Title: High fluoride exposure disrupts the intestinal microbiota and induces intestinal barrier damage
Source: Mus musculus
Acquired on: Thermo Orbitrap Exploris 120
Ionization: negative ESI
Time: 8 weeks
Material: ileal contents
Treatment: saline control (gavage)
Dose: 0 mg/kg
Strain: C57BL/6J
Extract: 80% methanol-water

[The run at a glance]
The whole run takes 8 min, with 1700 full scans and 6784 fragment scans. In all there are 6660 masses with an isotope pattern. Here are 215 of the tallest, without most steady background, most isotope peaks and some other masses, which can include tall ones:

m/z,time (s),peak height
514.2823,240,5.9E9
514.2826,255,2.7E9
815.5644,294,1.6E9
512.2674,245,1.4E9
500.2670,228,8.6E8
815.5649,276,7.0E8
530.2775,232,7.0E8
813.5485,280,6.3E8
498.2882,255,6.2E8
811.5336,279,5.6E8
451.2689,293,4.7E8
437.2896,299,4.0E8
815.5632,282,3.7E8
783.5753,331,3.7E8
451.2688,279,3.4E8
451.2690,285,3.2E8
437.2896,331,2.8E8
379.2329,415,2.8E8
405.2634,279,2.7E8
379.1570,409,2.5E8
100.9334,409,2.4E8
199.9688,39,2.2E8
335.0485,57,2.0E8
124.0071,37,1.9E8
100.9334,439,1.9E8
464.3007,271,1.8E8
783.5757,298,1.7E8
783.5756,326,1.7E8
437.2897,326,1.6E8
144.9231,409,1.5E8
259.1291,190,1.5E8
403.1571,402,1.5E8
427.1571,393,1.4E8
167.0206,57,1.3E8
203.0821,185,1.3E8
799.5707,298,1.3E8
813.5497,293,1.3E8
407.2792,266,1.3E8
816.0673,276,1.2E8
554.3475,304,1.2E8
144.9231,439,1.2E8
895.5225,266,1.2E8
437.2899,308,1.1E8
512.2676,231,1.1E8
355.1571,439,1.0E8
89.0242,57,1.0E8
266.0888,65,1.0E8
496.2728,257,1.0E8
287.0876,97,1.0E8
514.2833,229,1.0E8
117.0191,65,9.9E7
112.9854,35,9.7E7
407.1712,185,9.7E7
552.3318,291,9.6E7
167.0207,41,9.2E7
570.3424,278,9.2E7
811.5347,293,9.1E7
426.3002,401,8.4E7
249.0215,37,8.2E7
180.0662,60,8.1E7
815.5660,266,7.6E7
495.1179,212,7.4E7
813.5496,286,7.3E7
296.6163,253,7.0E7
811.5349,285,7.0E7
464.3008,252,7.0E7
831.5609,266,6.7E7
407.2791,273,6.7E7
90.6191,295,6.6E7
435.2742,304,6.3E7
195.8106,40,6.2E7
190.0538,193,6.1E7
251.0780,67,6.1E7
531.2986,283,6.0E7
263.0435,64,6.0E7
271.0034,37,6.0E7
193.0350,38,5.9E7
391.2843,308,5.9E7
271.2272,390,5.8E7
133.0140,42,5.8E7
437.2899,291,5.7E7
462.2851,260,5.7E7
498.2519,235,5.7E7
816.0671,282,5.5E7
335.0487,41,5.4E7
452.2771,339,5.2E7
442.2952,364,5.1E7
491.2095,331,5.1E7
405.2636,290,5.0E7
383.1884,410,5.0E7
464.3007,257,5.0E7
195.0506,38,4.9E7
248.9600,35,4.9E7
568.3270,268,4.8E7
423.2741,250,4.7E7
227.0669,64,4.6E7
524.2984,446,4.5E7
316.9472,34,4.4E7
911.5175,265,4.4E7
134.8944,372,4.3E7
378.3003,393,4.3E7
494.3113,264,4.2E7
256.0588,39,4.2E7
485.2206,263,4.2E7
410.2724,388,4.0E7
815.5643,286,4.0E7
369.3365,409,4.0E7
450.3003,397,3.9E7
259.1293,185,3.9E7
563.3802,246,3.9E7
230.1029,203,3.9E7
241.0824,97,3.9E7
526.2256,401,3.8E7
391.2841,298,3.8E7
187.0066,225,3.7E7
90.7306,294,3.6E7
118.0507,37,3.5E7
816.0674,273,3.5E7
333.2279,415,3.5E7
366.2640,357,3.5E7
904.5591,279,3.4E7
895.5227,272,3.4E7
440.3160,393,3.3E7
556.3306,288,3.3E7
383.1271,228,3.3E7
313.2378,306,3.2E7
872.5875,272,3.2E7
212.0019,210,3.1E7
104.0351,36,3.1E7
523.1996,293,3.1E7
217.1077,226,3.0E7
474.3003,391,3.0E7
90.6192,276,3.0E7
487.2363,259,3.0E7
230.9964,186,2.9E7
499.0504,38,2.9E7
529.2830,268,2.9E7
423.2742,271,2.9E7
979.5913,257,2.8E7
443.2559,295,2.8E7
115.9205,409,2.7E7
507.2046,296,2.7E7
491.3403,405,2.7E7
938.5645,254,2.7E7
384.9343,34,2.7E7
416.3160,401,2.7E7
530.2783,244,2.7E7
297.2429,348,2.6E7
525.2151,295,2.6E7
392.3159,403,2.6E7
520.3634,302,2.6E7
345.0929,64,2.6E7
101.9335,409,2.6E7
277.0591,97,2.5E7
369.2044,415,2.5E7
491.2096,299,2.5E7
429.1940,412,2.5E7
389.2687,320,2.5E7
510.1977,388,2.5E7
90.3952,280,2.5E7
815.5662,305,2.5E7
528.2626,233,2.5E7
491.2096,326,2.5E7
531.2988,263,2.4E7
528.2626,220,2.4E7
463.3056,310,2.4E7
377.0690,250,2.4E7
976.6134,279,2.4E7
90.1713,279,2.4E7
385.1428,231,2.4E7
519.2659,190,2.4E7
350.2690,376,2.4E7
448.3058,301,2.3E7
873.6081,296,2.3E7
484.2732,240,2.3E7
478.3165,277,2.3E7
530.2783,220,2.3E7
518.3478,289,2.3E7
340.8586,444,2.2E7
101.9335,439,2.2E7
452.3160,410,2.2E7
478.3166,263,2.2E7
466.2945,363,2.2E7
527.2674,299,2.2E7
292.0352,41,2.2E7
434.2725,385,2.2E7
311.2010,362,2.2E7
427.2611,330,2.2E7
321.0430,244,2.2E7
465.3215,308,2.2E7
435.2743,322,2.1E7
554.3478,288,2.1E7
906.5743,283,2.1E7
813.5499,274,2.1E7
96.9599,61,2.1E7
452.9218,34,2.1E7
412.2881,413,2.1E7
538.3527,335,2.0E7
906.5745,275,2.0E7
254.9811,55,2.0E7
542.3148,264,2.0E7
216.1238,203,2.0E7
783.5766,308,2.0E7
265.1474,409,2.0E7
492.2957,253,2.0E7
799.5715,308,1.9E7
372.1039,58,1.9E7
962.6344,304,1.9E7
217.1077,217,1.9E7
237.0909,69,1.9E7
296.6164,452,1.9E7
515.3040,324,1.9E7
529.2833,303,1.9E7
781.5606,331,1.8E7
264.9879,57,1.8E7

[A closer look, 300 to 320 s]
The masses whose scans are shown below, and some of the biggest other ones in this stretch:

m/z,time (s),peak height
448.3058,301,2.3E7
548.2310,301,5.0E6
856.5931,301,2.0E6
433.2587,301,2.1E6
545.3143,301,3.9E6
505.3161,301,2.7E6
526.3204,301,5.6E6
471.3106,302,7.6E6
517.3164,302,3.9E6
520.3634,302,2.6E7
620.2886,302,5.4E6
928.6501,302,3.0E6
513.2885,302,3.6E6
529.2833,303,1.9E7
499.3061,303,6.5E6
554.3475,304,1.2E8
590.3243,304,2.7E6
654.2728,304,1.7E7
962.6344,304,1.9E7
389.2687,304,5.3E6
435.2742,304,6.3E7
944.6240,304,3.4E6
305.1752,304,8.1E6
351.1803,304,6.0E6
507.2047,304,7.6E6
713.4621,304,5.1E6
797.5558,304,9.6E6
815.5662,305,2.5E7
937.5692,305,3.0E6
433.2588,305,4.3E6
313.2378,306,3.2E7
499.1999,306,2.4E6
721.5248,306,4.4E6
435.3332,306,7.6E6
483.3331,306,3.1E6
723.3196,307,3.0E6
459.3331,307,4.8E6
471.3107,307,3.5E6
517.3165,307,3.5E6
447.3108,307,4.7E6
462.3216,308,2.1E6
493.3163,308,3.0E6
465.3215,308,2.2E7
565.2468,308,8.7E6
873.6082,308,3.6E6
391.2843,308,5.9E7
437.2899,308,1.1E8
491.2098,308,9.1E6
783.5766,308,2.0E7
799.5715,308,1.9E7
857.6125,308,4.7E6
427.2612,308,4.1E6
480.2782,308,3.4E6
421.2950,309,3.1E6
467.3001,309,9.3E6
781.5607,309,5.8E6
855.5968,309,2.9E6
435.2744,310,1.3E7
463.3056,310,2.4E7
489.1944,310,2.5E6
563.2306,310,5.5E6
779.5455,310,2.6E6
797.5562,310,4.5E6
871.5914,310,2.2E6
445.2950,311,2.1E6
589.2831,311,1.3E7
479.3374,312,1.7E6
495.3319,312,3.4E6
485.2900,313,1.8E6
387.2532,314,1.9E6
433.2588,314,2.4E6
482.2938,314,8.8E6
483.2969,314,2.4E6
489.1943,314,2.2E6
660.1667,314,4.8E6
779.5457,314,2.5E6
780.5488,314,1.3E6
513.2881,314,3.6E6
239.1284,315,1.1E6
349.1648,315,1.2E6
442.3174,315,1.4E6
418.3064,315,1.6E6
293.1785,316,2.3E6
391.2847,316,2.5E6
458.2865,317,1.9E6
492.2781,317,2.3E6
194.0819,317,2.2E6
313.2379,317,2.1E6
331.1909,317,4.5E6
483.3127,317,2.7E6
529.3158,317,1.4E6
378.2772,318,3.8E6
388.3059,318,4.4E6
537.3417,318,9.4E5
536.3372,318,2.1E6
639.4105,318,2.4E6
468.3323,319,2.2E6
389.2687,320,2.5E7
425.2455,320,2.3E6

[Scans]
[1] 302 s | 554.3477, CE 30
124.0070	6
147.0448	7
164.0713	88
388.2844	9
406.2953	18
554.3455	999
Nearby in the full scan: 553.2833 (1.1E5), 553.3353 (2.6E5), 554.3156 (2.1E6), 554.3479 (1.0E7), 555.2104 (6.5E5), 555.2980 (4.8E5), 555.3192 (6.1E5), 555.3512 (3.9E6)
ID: Composition C33H48NO6-; not identified further. (p = 1.00). Likely class: Steroids and steroid derivatives.
Peak formulas, by exact mass:
- 554.3455 = precursor
- 406.2953 = C24H40NO4-
- 388.2844 = C24H38NO3-
- 164.0713 = C9H10NO2-
- 147.0448 = C9H7O2-

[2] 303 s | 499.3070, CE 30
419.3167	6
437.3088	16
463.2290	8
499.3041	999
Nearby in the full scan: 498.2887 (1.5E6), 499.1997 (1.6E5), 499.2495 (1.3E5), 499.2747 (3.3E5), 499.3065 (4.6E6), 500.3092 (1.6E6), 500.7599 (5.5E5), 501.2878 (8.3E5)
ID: Composition C30H43O6-; not identified further. This scan alone may not settle the call.

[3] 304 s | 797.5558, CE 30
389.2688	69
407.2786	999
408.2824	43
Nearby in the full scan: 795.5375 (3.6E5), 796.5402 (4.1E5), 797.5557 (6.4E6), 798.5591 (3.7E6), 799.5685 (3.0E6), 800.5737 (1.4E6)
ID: Tentatively CC(CCC(=O)OC1CCC2(C)C(C1)CC(O)C1C2CC(O)C2(C)C(C(C)CCC(=O)O)CCC12)C1CCC2C3C(O)CC4CC(O)CCC4(C)C3CC(O)C12C or a related isomer (C48H78O9, [M-H]-). (p = 0.51). Likely class: Steroids and steroid derivatives.
Peak formulas, by exact mass:
- 407.2786 = C24H39O5-
- 389.2688 = C24H37O4-
Possible structures for C48H78O9 [M-H]- (probability):
- CC(CCC(=O)OC1CCC2(C)C(C1)CC(O)C1C2CC(O)C2(C)C(C(C)CCC(=O)O)CCC12)C1CCC2C3C(O)CC4CC(O)CCC4(C)C3CC(O)C12C: 0.38
- CC(CCC(=O)OC(=O)CCC(C)C1CCC2C3C(O)CC4CC(O)CCC4(C)C3CC(O)C12C)C1CCC2C3C(O)CC4CC(O)CCC4(C)C3CC(O)C12C: 0.25
- not listed: 0.37

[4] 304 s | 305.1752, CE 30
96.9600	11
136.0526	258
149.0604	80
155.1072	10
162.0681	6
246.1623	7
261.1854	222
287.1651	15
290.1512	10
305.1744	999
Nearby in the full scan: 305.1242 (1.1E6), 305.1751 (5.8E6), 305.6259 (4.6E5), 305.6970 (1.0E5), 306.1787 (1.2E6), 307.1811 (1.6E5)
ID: Composition C18H25O4-; not identified further. (p = 1.00).
Peak formulas, by exact mass:
- 305.1744 = precursor
- 287.1651 = C18H23O3- (H2O lost)
- 261.1854 = C17H25O2- (CO2 lost)
- 149.0604 = C9H9O2-
- 136.0526 = C8H8O2-•

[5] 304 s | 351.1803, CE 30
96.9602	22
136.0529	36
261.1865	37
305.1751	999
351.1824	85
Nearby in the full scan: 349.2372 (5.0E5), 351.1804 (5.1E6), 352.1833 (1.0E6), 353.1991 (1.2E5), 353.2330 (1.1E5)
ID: Composition C19H27O6-; not identified further. (p = 0.99).
Peak formulas, by exact mass:
- 351.1824 = precursor
- 305.1751 = C18H25O4- (CH2O2 lost)

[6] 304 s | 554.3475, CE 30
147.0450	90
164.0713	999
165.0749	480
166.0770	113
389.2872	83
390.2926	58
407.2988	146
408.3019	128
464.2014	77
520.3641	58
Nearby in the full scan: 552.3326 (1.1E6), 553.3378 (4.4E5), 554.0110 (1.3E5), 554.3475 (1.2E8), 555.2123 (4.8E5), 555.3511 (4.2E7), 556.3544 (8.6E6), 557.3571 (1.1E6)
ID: Likely Phe-CA, CC(CCC(=O)NC(Cc1ccccc1)C(=O)O)C1CCC2C3C(O)CC4CC(O)CCC4(C)C3CC(O)C12C or a close isomer (C33H49NO6, [M-H]-). (p = 0.89). Likely class: Steroids and steroid derivatives.
Peak formulas, by exact mass:
- 408.3019 = C28H40O2-•
- 164.0713 = C9H10NO2-
- 147.0450 = C9H7O2-
Possible structures for C33H49NO6 [M-H]- (probability):
- Phe-CA, CC(CCC(=O)NC(Cc1ccccc1)C(=O)O)C1CCC2C3C(O)CC4CC(O)CCC4(C)C3CC(O)C12C: 0.11
- not listed: 0.89

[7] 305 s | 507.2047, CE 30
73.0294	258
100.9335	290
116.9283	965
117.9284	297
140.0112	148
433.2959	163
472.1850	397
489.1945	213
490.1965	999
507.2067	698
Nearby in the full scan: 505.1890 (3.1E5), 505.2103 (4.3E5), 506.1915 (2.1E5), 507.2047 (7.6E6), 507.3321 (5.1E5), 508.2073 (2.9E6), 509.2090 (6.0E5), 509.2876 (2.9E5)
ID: Neutral losses: H2O to 489.1945.

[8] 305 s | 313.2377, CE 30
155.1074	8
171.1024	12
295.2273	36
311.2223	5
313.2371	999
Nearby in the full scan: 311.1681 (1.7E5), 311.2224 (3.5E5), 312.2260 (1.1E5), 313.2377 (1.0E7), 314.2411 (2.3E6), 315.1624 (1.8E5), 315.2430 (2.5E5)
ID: Likely formula C18H34O4 ([M-H]-, ion C18H33O4-). (p = 0.96).
Peak formulas, by exact mass:
- 313.2371 = precursor
- 295.2273 = C18H31O3- (H2O lost)
- 171.1024 = C9H15O3-
- 155.1074 = C9H15O2-
Possible structures for C18H34O4 [M-H]- (probability):
- 8-[3-(2-hydroxyoctyl)oxiran-2-yl]octanoic acid, CCCCCCC(O)CC1OC1CCCCCCCC(=O)O: 0.10
- 18-hydroxy-(9,10)-epoxy-octadecanoate, O=C(O)CCCCCCCC1OC1CCCCCCCCO: 0.06
- CCCCCC(O)CCC1OC1CCCCCCCC(=O)O (in silico): 0.03
- not listed: 0.81

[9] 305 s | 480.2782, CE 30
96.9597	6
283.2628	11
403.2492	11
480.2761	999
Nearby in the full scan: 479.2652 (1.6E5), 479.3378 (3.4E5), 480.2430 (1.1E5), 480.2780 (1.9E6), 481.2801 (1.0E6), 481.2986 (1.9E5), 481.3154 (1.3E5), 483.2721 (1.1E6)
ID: Ion formula probably C26H42NO5S-. (p = 0.54).
Peak formulas, by exact mass:
- 480.2761 = precursor
- 403.2492 = C24H35O5- (C2H7NS lost)
- 283.2628 = C18H35O2-
- 96.9597 = HO4S-

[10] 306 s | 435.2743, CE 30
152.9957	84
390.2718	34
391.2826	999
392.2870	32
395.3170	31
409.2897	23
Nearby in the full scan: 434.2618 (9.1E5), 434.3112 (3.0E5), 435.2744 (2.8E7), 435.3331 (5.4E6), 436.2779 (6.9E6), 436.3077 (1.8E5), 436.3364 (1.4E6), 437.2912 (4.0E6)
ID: Ion formula probably C25H39O6-. This ion alone may not settle the call.

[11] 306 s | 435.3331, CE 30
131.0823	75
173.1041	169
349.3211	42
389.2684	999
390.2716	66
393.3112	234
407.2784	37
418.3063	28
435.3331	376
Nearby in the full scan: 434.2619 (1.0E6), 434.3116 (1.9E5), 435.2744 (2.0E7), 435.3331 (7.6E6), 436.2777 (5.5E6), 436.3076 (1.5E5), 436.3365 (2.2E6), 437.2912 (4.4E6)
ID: Likely the lipid FA 18:2 amide of arginine (C24H44N4O3, [M-H]-). (p = 0.72) The spectrum may be mixed.
Peak formulas, by exact mass:
- 435.3331 = precursor
- 393.3112 = C23H41N2O3- (CH2N2 lost)
- 389.2684 = C22H35N3O3-•
- 349.3211 = C22H41N2O- (C2H2N2O2 lost)
- 173.1041 = C6H13N4O2-
- 131.0823 = C5H11N2O2-

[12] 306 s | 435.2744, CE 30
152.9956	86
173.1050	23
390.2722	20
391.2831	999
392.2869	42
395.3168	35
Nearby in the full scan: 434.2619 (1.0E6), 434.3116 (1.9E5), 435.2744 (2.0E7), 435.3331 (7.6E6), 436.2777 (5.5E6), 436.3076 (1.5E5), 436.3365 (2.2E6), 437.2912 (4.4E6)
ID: Ion formula probably C25H39O6-. This ion alone may not settle the call.

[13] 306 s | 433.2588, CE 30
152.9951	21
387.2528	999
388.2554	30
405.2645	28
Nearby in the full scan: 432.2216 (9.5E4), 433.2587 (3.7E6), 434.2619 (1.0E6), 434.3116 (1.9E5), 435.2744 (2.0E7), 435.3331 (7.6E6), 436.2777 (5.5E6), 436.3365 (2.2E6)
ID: Ion formula probably C25H37O6-. (p = 0.90). Likely class: Steroids and steroid derivatives.
Peak formulas, by exact mass:
- 387.2528 = C24H35O4- (CH2O2 lost)

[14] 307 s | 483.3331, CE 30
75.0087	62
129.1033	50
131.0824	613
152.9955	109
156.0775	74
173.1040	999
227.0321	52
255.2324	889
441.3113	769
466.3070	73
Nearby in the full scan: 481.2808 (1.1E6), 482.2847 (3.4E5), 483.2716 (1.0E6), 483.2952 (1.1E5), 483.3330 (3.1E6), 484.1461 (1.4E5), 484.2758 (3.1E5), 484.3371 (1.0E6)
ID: Likely formula C28H44N4O3 ([M-H]-, ion C28H43N4O3-). (p = 0.96). Likely class: Carboxylic acids and derivatives.
Peak formulas, by exact mass:
- 466.3070 = C28H40N3O3- (NH3 lost)
- 441.3113 = C27H41N2O3- (CH2N2 lost)
- 255.2324 = C16H31O2-
- 173.1040 = C6H13N4O2-
- 156.0775 = C6H10N3O2-
- 131.0824 = C5H11N2O2-
- 129.1033 = C6H13N2O-
- 75.0087 = C2H3O3-

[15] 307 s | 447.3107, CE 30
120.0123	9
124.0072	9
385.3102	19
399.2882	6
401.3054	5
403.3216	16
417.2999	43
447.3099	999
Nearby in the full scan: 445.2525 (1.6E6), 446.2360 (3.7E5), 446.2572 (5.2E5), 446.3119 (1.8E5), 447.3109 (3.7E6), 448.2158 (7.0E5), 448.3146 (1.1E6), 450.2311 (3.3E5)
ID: Composition C27H43O5-; not identified further. (p = 0.98). Likely class: Steroids and steroid derivatives.
Peak formulas, by exact mass:
- 447.3099 = precursor
- 417.2999 = C26H41O4- (CH2O lost)
- 403.3216 = C26H43O3- (CO2 lost)
- 401.3054 = C26H41O3- (CH2O2 lost)
- 385.3102 = C26H41O2- (CH2O3 lost)

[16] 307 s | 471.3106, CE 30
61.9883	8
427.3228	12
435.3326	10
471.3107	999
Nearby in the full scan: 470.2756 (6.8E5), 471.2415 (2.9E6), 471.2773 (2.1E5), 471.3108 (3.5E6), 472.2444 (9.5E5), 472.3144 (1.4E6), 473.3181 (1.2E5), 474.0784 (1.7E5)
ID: Comes out with scan 11, and the two masses fit one molecule, C24H44N4O3, as [M-H]- there and [M+Cl]- here. Without that clue: Ion formula probably C29H43O5-.

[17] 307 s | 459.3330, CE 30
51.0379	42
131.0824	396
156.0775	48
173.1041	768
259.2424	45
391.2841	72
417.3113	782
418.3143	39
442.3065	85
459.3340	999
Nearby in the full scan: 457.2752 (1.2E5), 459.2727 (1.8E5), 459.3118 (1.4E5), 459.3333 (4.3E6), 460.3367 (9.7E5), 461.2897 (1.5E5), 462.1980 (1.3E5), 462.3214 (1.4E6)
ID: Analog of Arg-DCA (CC(CCC(=O)NC(CCCN=C(N)N)C(=O)O)C1CCC2C3CCC4CC(O)CCC4(C)C3CC(O)C12C); mass difference -88.0524, -C4H8O2. Formula C26H44N4O3, [M-H]-. The formula is firmer than the structure.
Peak formulas, by exact mass:
- 459.3340 = precursor
- 442.3065 = C26H40N3O3- (NH3 lost)
- 417.3113 = C25H41N2O3- (CH2N2 lost)
- 173.1041 = C6H13N4O2-
- 156.0775 = C6H10N3O2-
- 131.0824 = C5H11N2O2-

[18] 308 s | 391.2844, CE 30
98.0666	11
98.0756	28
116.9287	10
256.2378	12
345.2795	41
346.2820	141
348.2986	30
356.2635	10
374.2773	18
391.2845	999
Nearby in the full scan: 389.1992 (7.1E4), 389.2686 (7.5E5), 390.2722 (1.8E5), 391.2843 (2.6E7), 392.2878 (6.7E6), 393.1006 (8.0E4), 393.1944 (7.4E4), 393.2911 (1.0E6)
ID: Ion formula probably C24H39O4-. Possibly formed in the source.

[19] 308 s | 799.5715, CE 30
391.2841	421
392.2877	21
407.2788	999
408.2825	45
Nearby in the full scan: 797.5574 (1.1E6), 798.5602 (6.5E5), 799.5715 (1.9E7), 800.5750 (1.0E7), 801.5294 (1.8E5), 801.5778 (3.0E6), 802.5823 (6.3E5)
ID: Ion formula probably C48H79O9-. (p = 0.58).
Peak formulas, by exact mass:
- 407.2788 = C24H39O5-
- 391.2841 = C24H39O4-

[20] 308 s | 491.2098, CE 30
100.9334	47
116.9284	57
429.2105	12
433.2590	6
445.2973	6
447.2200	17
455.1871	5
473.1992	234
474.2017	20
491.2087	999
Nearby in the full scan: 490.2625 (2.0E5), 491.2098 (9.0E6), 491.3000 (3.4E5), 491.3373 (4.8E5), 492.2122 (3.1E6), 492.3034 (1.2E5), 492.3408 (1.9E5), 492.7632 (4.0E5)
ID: Neutral losses: H2O to 473.1992. Formula candidates: C26H35O7S-, score 0.54. If right, neutral C26H36O7S, [M-H]-. Under C26H35O7S-: fragment formulas: 473.1992 C26H33O6S-, 447.2200 C25H35O5S-, 429.2105 C25H33O4S-.

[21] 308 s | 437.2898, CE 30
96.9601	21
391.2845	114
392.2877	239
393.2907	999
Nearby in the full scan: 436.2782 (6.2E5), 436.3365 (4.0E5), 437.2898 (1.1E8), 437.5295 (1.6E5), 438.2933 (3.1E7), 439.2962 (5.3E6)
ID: Comes out with scan 18, and together they fit one molecule, C24H40O4, as [M-H]- there and [M+HCOO]- here. That would make the ion C25H41O6-.

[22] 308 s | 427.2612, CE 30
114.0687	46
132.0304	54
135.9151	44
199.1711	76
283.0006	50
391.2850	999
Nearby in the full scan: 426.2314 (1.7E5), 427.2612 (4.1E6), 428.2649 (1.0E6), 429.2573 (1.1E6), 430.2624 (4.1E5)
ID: Elutes with scan 18, and together they fit one molecule, C24H40O4, as [M-H]- there and [M+Cl]- here. [M+Cl]- of C24H40O4; best candidate, uncertain: ChenoDeoxyCholic acid, CC(CCC(=O)O)C1CCC2C3C(O)CC4CC(O)CCC4(C)C3CCC12C. (p = 0.52).
Peak formulas, by exact mass:
- 391.2850 = C24H39O4- (HCl lost)
Possible structures for C24H40O4 [M+Cl]- (probability):
- ChenoDeoxyCholic acid, CC(CCC(=O)O)C1CCC2C3C(O)CC4CC(O)CCC4(C)C3CCC12C: 0.52
- Deoxycholic acid, CC(CCC(=O)O)C1CCC2C3CCC4CC(O)CCC4(C)C3CC(O)C12C: 0.11
- Hyodeoxycholic acid, CC(CCC(=O)O)C1CCC2C3CC(O)C4CC(O)CCC4(C)C3CCC12C: 0.03
- not listed: 0.34

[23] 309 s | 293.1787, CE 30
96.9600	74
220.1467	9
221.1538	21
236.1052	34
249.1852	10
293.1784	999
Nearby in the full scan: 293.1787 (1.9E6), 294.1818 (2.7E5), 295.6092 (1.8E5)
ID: Tentatively Myristyl sulfate, CCCCCCCCCCCCCCOS(=O)(=O)O or a related isomer (C14H30O4S, [M-H]-). (p = 0.50). Likely class: Organic sulfuric acids and derivatives.
Peak formulas, by exact mass:
- 293.1784 = precursor
- 221.1538 = C14H21O2-
- 96.9600 = HO4S-

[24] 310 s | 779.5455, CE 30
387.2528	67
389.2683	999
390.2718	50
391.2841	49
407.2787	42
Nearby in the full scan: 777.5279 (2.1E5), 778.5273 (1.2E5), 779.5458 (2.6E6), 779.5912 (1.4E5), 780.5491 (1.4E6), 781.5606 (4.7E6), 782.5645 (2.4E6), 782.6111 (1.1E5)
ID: Composition C48H75O8-; not identified further. (p = 0.97). Likely class: Steroids and steroid derivatives.
Peak formulas, by exact mass:
- 407.2787 = C24H39O5-
- 391.2841 = C24H39O4-
- 389.2683 = C24H37O4-
- 387.2528 = C24H35O4-

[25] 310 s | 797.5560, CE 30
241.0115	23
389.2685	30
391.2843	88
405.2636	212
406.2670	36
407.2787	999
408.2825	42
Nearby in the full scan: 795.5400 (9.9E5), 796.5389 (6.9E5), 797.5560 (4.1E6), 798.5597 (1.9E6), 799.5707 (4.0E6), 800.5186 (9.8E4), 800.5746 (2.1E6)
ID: Likely formula C48H78O9 ([M-H]-, ion C48H77O9-). (p = 0.83). Likely class: Steroids and steroid derivatives.
Peak formulas, by exact mass:
- 407.2787 = C24H39O5-
- 405.2636 = C24H37O5-
- 391.2843 = C24H39O4-

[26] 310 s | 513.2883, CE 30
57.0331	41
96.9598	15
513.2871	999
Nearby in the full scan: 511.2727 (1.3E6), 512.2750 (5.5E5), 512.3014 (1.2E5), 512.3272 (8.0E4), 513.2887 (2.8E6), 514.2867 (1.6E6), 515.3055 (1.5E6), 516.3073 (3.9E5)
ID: Ion formula probably C27H45O7S-.

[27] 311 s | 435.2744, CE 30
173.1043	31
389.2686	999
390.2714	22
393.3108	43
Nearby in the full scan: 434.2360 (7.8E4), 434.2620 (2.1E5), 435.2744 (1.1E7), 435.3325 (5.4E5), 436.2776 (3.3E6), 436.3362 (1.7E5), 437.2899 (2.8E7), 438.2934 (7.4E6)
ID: Composition C25H39O6-; not identified further. (p = 1.00). Likely class: Steroids and steroid derivatives.
Peak formulas, by exact mass:
- 389.2686 = C24H37O4- (CH2O2 lost)

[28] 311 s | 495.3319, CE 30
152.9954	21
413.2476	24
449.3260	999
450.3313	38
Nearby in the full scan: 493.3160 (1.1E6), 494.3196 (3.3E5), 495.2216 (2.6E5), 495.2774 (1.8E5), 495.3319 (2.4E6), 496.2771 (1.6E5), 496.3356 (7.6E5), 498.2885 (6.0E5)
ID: Composition C28H47O7-; not identified further. (p = 0.97). Likely class: Steroids and steroid derivatives.
Peak formulas, by exact mass:
- 449.3260 = C27H45O5- (CH2O2 lost)

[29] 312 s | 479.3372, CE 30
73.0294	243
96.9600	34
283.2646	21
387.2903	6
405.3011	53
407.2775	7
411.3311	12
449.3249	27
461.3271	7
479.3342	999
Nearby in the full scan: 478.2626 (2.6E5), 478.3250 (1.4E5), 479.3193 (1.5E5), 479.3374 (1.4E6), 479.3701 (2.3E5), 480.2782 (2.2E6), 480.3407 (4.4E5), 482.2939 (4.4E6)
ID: Composition C28H47O6-; not identified further. (p = 0.99). Likely class: Steroids and steroid derivatives.
Peak formulas, by exact mass:
- 479.3342 = precursor
- 405.3011 = C25H41O4- (C3H6O2 lost)
- 283.2646 = C18H35O2-
- 73.0294 = C3H5O2-

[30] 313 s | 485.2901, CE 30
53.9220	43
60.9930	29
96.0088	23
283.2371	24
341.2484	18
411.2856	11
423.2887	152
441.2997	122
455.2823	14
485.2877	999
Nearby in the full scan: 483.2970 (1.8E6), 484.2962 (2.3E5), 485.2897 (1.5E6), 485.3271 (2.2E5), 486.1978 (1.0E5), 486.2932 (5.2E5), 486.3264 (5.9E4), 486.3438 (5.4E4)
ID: Likely formula C29H42O6 ([M-H]-, ion C29H41O6-). (p = 0.96).
Peak formulas, by exact mass:
- 485.2877 = precursor
- 441.2997 = C28H41O4- (CO2 lost)
- 423.2887 = C28H39O3- (CH2O3 lost)
- 341.2484 = C23H33O2-
- 60.9930 = CHO3-

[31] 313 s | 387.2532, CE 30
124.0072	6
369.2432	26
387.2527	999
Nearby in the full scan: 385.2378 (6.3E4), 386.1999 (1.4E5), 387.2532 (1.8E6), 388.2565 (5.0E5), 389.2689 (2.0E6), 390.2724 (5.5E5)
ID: Likely formula C24H36O4 ([M-H]-, ion C24H35O4-). (p = 0.73).
Peak formulas, by exact mass:
- 387.2527 = precursor
- 369.2432 = C24H33O3- (H2O lost)

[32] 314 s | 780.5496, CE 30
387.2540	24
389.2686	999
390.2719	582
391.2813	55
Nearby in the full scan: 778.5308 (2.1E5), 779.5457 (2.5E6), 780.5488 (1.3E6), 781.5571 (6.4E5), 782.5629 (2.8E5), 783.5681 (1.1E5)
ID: Composition C48H75O8-; not identified further. The selected precursor is its M+1 isotope peak. (p = 0.95)

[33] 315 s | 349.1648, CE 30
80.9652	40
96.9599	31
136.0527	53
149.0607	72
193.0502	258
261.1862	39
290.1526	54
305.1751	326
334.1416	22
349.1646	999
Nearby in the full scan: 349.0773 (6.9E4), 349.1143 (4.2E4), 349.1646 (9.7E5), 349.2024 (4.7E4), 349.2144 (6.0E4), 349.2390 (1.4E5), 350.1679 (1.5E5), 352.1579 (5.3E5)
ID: Likely formula C19H26O6 ([M-H]-, ion C19H25O6-). (p = 0.97).
Peak formulas, by exact mass:
- 349.1646 = precursor
- 305.1751 = C18H25O4- (CO2 lost)
- 290.1526 = C17H22O4-•
- 261.1862 = C17H25O2- (C2O4 lost)
- 193.0502 = C10H9O4-
- 149.0607 = C9H9O2-
- 136.0527 = C8H8O2-•

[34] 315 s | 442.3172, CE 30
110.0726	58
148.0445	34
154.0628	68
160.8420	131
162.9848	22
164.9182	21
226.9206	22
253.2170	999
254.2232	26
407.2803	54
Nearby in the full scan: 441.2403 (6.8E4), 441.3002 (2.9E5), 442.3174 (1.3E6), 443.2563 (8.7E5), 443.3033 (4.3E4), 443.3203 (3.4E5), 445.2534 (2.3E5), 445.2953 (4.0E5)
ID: Formula candidates: C24H44NO6-, score 0.50.

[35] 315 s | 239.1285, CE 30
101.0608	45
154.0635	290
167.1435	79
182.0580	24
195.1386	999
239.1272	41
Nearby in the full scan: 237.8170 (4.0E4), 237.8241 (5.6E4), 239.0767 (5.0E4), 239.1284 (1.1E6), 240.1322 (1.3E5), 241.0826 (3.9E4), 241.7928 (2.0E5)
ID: Likely formula C13H20O4 ([M-H]-, ion C13H19O4-). (p = 0.98).
Peak formulas, by exact mass:
- 239.1272 = precursor
- 195.1386 = C12H19O2- (CO2 lost)
- 167.1435 = C11H19O- (C2O3 lost)
- 154.0635 = C8H10O3-•
- 101.0608 = C5H9O2-
Possible structures for C13H20O4 [M-H]- (probability):
- CC(C)CC(=O)C1=C(O)C(CC(C)C)OC1=O: 0.07
- CC(C)(C)C(=O)C1(O)OC(=O)C=C1C(C)(C)C (in silico): 0.07
- not listed: 0.86

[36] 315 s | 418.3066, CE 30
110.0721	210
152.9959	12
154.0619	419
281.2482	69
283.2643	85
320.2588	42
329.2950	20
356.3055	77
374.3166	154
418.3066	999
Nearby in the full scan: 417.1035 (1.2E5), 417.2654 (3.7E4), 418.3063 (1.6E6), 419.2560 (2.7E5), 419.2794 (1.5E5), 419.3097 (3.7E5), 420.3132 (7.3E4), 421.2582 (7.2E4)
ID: A weak lead: FA 18:1 amide of histidine, C24H41N3O3, [M-H]-. (p = 0.51).
Peak formulas, by exact mass:
- 418.3066 = precursor
- 374.3166 = C23H40N3O- (CO2 lost)
- 356.3055 = C23H38N3- (CH2O3 lost)
- 329.2950 = C22H37N2- (C2H3NO3 lost)
- 320.2588 = C20H34NO2- (C4H6N2O lost)
- 283.2643 = C18H35O2-
- 281.2482 = C18H33O2-
- 154.0619 = C6H8N3O2-
- 110.0721 = C5H8N3-

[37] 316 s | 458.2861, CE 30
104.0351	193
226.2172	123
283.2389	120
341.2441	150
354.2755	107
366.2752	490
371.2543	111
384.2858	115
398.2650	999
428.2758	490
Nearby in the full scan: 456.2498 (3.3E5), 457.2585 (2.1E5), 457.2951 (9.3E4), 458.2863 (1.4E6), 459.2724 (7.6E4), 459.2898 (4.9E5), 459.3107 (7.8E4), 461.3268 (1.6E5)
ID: Composition C22H40N3O7-; not identified further. (p = 1.00). Likely class: Polypeptides.
Peak formulas, by exact mass:
- 428.2758 = C21H38N3O6- (CH2O lost)
- 398.2650 = C20H36N3O5- (C2H4O2 lost)
- 384.2858 = C20H38N3O4- (C2H2O3 lost)
- 371.2543 = C19H35N2O5- (C3H5NO2 lost)
- 366.2752 = C20H36N3O3- (C2H4O4 lost)
- 354.2755 = C19H36N3O3-
- 341.2441 = C18H33N2O4-
- 283.2389 = C16H31N2O2-
- 226.2172 = C14H28NO-
- 104.0351 = C3H6NO3-

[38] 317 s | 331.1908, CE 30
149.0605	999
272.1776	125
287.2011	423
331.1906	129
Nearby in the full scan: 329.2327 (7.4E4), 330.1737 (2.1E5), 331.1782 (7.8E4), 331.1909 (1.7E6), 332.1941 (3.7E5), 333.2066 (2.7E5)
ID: Likely formula C20H28O4 ([M-H]-, ion C20H27O4-). (p = 1.00).
Peak formulas, by exact mass:
- 331.1906 = precursor
- 287.2011 = C19H27O2- (CO2 lost)
- 272.1776 = C18H24O2-•
- 149.0605 = C9H9O2-
Possible structures for C20H28O4 [M-H]- (probability):
- 7'-carboxy-gamma-tocotrienol, CC(=CCCC1(C)CCc2cc(O)c(C)c(C)c2O1)CCC(=O)O: 0.39
- CCOC(=O)C(C)=CCCC1(C)CCc2cc(O)c(C)c(C)c2O1: 0.20
- CC(C)=CCc1c(O)c(C)c(C)c2c1CCC(C)(CCC(=O)O)O2: 0.04
- not listed: 0.37

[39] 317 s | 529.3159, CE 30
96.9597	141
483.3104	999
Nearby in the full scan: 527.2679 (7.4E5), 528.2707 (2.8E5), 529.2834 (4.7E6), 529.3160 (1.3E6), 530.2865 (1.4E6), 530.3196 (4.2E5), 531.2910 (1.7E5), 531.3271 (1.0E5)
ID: Composition C31H45O7-; not identified further. (p = 0.98).
Peak formulas, by exact mass:
- 483.3104 = C30H43O5- (CH2O2 lost)

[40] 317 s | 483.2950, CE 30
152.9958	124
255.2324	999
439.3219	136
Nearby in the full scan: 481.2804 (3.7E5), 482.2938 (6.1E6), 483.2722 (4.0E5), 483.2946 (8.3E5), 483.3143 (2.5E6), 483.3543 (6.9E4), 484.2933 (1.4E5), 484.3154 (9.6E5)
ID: Ion formula probably C26H43O8-. This ion alone may not settle the call. (p = 0.86) The spectrum may be mixed.
Peak formulas, by exact mass:
- 255.2324 = C16H31O2-

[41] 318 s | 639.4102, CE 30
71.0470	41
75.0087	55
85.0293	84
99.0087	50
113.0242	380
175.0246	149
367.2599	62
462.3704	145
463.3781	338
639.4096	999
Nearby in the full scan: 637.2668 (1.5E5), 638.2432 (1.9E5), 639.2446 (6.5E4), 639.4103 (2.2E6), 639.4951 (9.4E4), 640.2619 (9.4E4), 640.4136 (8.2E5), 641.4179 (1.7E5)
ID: Composition C35H59O10-; not identified further. (p = 0.98).
Peak formulas, by exact mass:
- 639.4096 = precursor
- 463.3781 = C29H51O4-
- 462.3704 = C29H50O4-•
- 175.0246 = C6H7O6-
- 113.0242 = C5H5O3-
- 99.0087 = C4H3O3-
- 85.0293 = C4H5O2-
- 75.0087 = C2H3O3-

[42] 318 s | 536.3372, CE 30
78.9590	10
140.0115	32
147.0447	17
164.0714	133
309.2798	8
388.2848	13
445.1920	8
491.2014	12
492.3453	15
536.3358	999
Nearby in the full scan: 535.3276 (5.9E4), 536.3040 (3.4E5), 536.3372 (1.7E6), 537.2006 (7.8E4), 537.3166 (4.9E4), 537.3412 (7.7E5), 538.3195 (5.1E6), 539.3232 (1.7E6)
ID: Likely formula C33H47NO5 ([M-H]-, ion C33H46NO5-). (p = 0.97). Likely class: Steroids and steroid derivatives.
Peak formulas, by exact mass:
- 536.3358 = precursor
- 388.2848 = C24H38NO3-
- 309.2798 = C20H37O2-
- 164.0714 = C9H10NO2-
- 147.0447 = C9H7O2-
- 140.0115 = C6H4O4-•
Possible structures for C33H47NO5 [M-H]- (probability):
- 7-oxophenylalaninolithocholic acid, CC(CCC(=O)NC(Cc1ccccc1)C(=O)O)C1CCC2C3C(=O)CC4CC(O)CCC4(C)C3CCC12C: 0.24
- CC(CCC(=O)NC(Cc1ccccc1)C(=O)O)C1CCC2C3CCC4CC(=O)CCC4(C)C3CC(O)C12C (in silico): 0.05
- not listed: 0.71

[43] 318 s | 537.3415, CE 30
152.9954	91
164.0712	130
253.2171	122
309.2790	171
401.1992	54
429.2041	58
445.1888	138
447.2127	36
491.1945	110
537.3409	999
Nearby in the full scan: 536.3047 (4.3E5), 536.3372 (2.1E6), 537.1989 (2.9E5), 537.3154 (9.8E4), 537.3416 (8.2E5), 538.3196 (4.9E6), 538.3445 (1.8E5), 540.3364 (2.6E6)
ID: Composition C33H46NO5-; not identified further. The selected precursor is its M+1 isotope peak.

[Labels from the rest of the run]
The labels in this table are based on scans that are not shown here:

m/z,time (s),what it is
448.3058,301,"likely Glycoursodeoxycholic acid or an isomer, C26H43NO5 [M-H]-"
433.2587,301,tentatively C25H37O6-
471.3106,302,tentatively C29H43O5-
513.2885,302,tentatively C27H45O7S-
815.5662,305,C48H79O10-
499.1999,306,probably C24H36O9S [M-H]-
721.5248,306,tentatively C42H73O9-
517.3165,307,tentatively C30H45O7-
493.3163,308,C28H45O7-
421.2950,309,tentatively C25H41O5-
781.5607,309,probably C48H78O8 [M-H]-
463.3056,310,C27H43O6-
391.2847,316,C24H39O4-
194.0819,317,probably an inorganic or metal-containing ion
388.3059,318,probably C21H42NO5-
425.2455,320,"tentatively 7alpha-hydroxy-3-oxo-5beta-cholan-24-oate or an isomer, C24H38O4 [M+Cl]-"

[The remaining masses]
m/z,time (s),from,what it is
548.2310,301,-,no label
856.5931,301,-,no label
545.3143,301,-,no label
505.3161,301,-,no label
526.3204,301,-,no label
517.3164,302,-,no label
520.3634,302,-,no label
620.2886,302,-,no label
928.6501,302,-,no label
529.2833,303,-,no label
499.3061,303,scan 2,probably C30H43O6-
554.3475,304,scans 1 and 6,"likely Phe-CA or an isomer, C33H49NO6 [M-H]-"
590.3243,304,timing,probably [M+Cl]- of the molecule that gives 554.3475 (likely Phe-CA or an isomer)
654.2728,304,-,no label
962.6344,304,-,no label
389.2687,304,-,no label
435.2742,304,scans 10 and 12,tentatively C25H39O6-
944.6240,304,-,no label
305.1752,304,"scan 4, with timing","C18H25O4-, probably an in-source fragment of the molecule that gives 351.1803 (C19H27O6-)"
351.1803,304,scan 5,C19H27O6-
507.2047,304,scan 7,no label
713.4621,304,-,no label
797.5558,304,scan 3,"tentatively CC(CCC(=O)OC1CCC2(C)C(C1)CC(O)C1C2CC(O)C2(C)C(C(C)CCC(=O)O)CCC12)C1CCC2C3C(O)CC4CC(O)CCC4(C)C3CC(O)C12C or an isomer, C48H78O9 [M-H]-"
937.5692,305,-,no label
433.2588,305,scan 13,tentatively C25H37O6-
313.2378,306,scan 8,probably C18H34O4 [M-H]-
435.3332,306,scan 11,"likely FA 18:2 amide of arginine, C24H44N4O3 [M-H]- (the spectrum may be mixed)"
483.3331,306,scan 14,probably C28H44N4O3 [M-H]-
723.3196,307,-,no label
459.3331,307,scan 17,probably C26H44N4O3 [M-H]-
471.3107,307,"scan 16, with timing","tentatively C29H43O5-, though it may just be [M+Cl]- of the molecule that gives 435.3332 (likely FA 18:2 amide of arginine)"
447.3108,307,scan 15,C27H43O5-
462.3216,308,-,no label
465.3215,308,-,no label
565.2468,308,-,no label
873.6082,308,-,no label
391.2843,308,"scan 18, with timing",probably [M-H]- of the molecule that gives 427.2612 (tentatively ChenoDeoxyCholic acid)
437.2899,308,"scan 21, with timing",probably [M+HCOO]- of the molecule that gives 427.2612 (tentatively ChenoDeoxyCholic acid)
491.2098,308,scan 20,no label
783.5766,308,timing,probably [2M-H]- of the molecule that gives 427.2612 (tentatively ChenoDeoxyCholic acid)
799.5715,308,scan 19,tentatively C48H79O9-
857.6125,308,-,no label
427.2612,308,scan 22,"tentatively ChenoDeoxyCholic acid, C24H40O4 [M+Cl]-"
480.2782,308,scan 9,tentatively C26H42NO5S-
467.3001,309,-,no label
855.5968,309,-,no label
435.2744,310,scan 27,C25H39O6-
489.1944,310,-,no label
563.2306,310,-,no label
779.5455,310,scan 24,C48H75O8-
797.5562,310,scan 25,probably C48H78O9 [M-H]-
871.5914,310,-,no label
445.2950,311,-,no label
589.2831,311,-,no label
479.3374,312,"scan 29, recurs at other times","C28H47O6- (perhaps background, or a peak's tail)"
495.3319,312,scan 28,C28H47O7-
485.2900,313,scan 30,probably C29H42O6 [M-H]-
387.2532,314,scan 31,probably C24H36O4 [M-H]-
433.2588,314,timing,probably [M+HCOO]- of the molecule that gives 387.2532 (C24H36O4)
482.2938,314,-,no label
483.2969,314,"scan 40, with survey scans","probably an isotope peak of 482.2938, and not the ion that its scan alone suggests"
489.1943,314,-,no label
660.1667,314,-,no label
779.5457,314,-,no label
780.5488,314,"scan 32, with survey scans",probably an isotope peak of 779.5457
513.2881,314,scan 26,tentatively C27H45O7S-
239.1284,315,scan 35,probably C13H20O4 [M-H]-
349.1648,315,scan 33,probably C19H26O6 [M-H]-
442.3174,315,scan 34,no label
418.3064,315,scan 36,"tentatively FA 18:1 amide of histidine, C24H41N3O3 [M-H]-"
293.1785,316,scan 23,"tentatively Myristyl sulfate or an isomer, C14H30O4S [M-H]-, usually a lab contaminant"
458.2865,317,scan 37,C22H40N3O7-
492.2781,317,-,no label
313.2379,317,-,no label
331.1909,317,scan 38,probably C20H28O4 [M-H]-
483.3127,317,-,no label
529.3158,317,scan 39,C31H45O7-
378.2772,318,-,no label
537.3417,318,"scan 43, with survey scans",probably an isotope peak of 536.3372
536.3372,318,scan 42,probably C33H47NO5 [M-H]-
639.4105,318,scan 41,C35H59O10-
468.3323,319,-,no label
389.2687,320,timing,probably [M-H]- of the molecule that gives 425.2455 (tentatively 7alpha-hydroxy-3-oxo-5beta-cholan-24-oate or an isomer)

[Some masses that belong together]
- At 304 s, 2 masses probably come from one molecule, likely Phe-CA or an isomer (C33H49NO6): 554.3475 [M-H]- and 590.3243 [M+Cl]-.
- At 308 s, 4 masses probably come from one molecule, tentatively ChenoDeoxyCholic acid (C24H40O4): 427.2612 [M+Cl]-, 391.2843 [M-H]-, 437.2899 [M+HCOO]- and 783.5766 [2M-H]-.
- At 314 s, 2 masses probably come from one molecule, C24H36O4: 387.2532 [M-H]- and 433.2588 [M+HCOO]-.
- At 320 s, 2 masses probably come from one molecule, tentatively 7alpha-hydroxy-3-oxo-5beta-cholan-24-oate or an isomer (C24H38O4): 425.2455 [M+Cl]- and 389.2687 [M-H]-.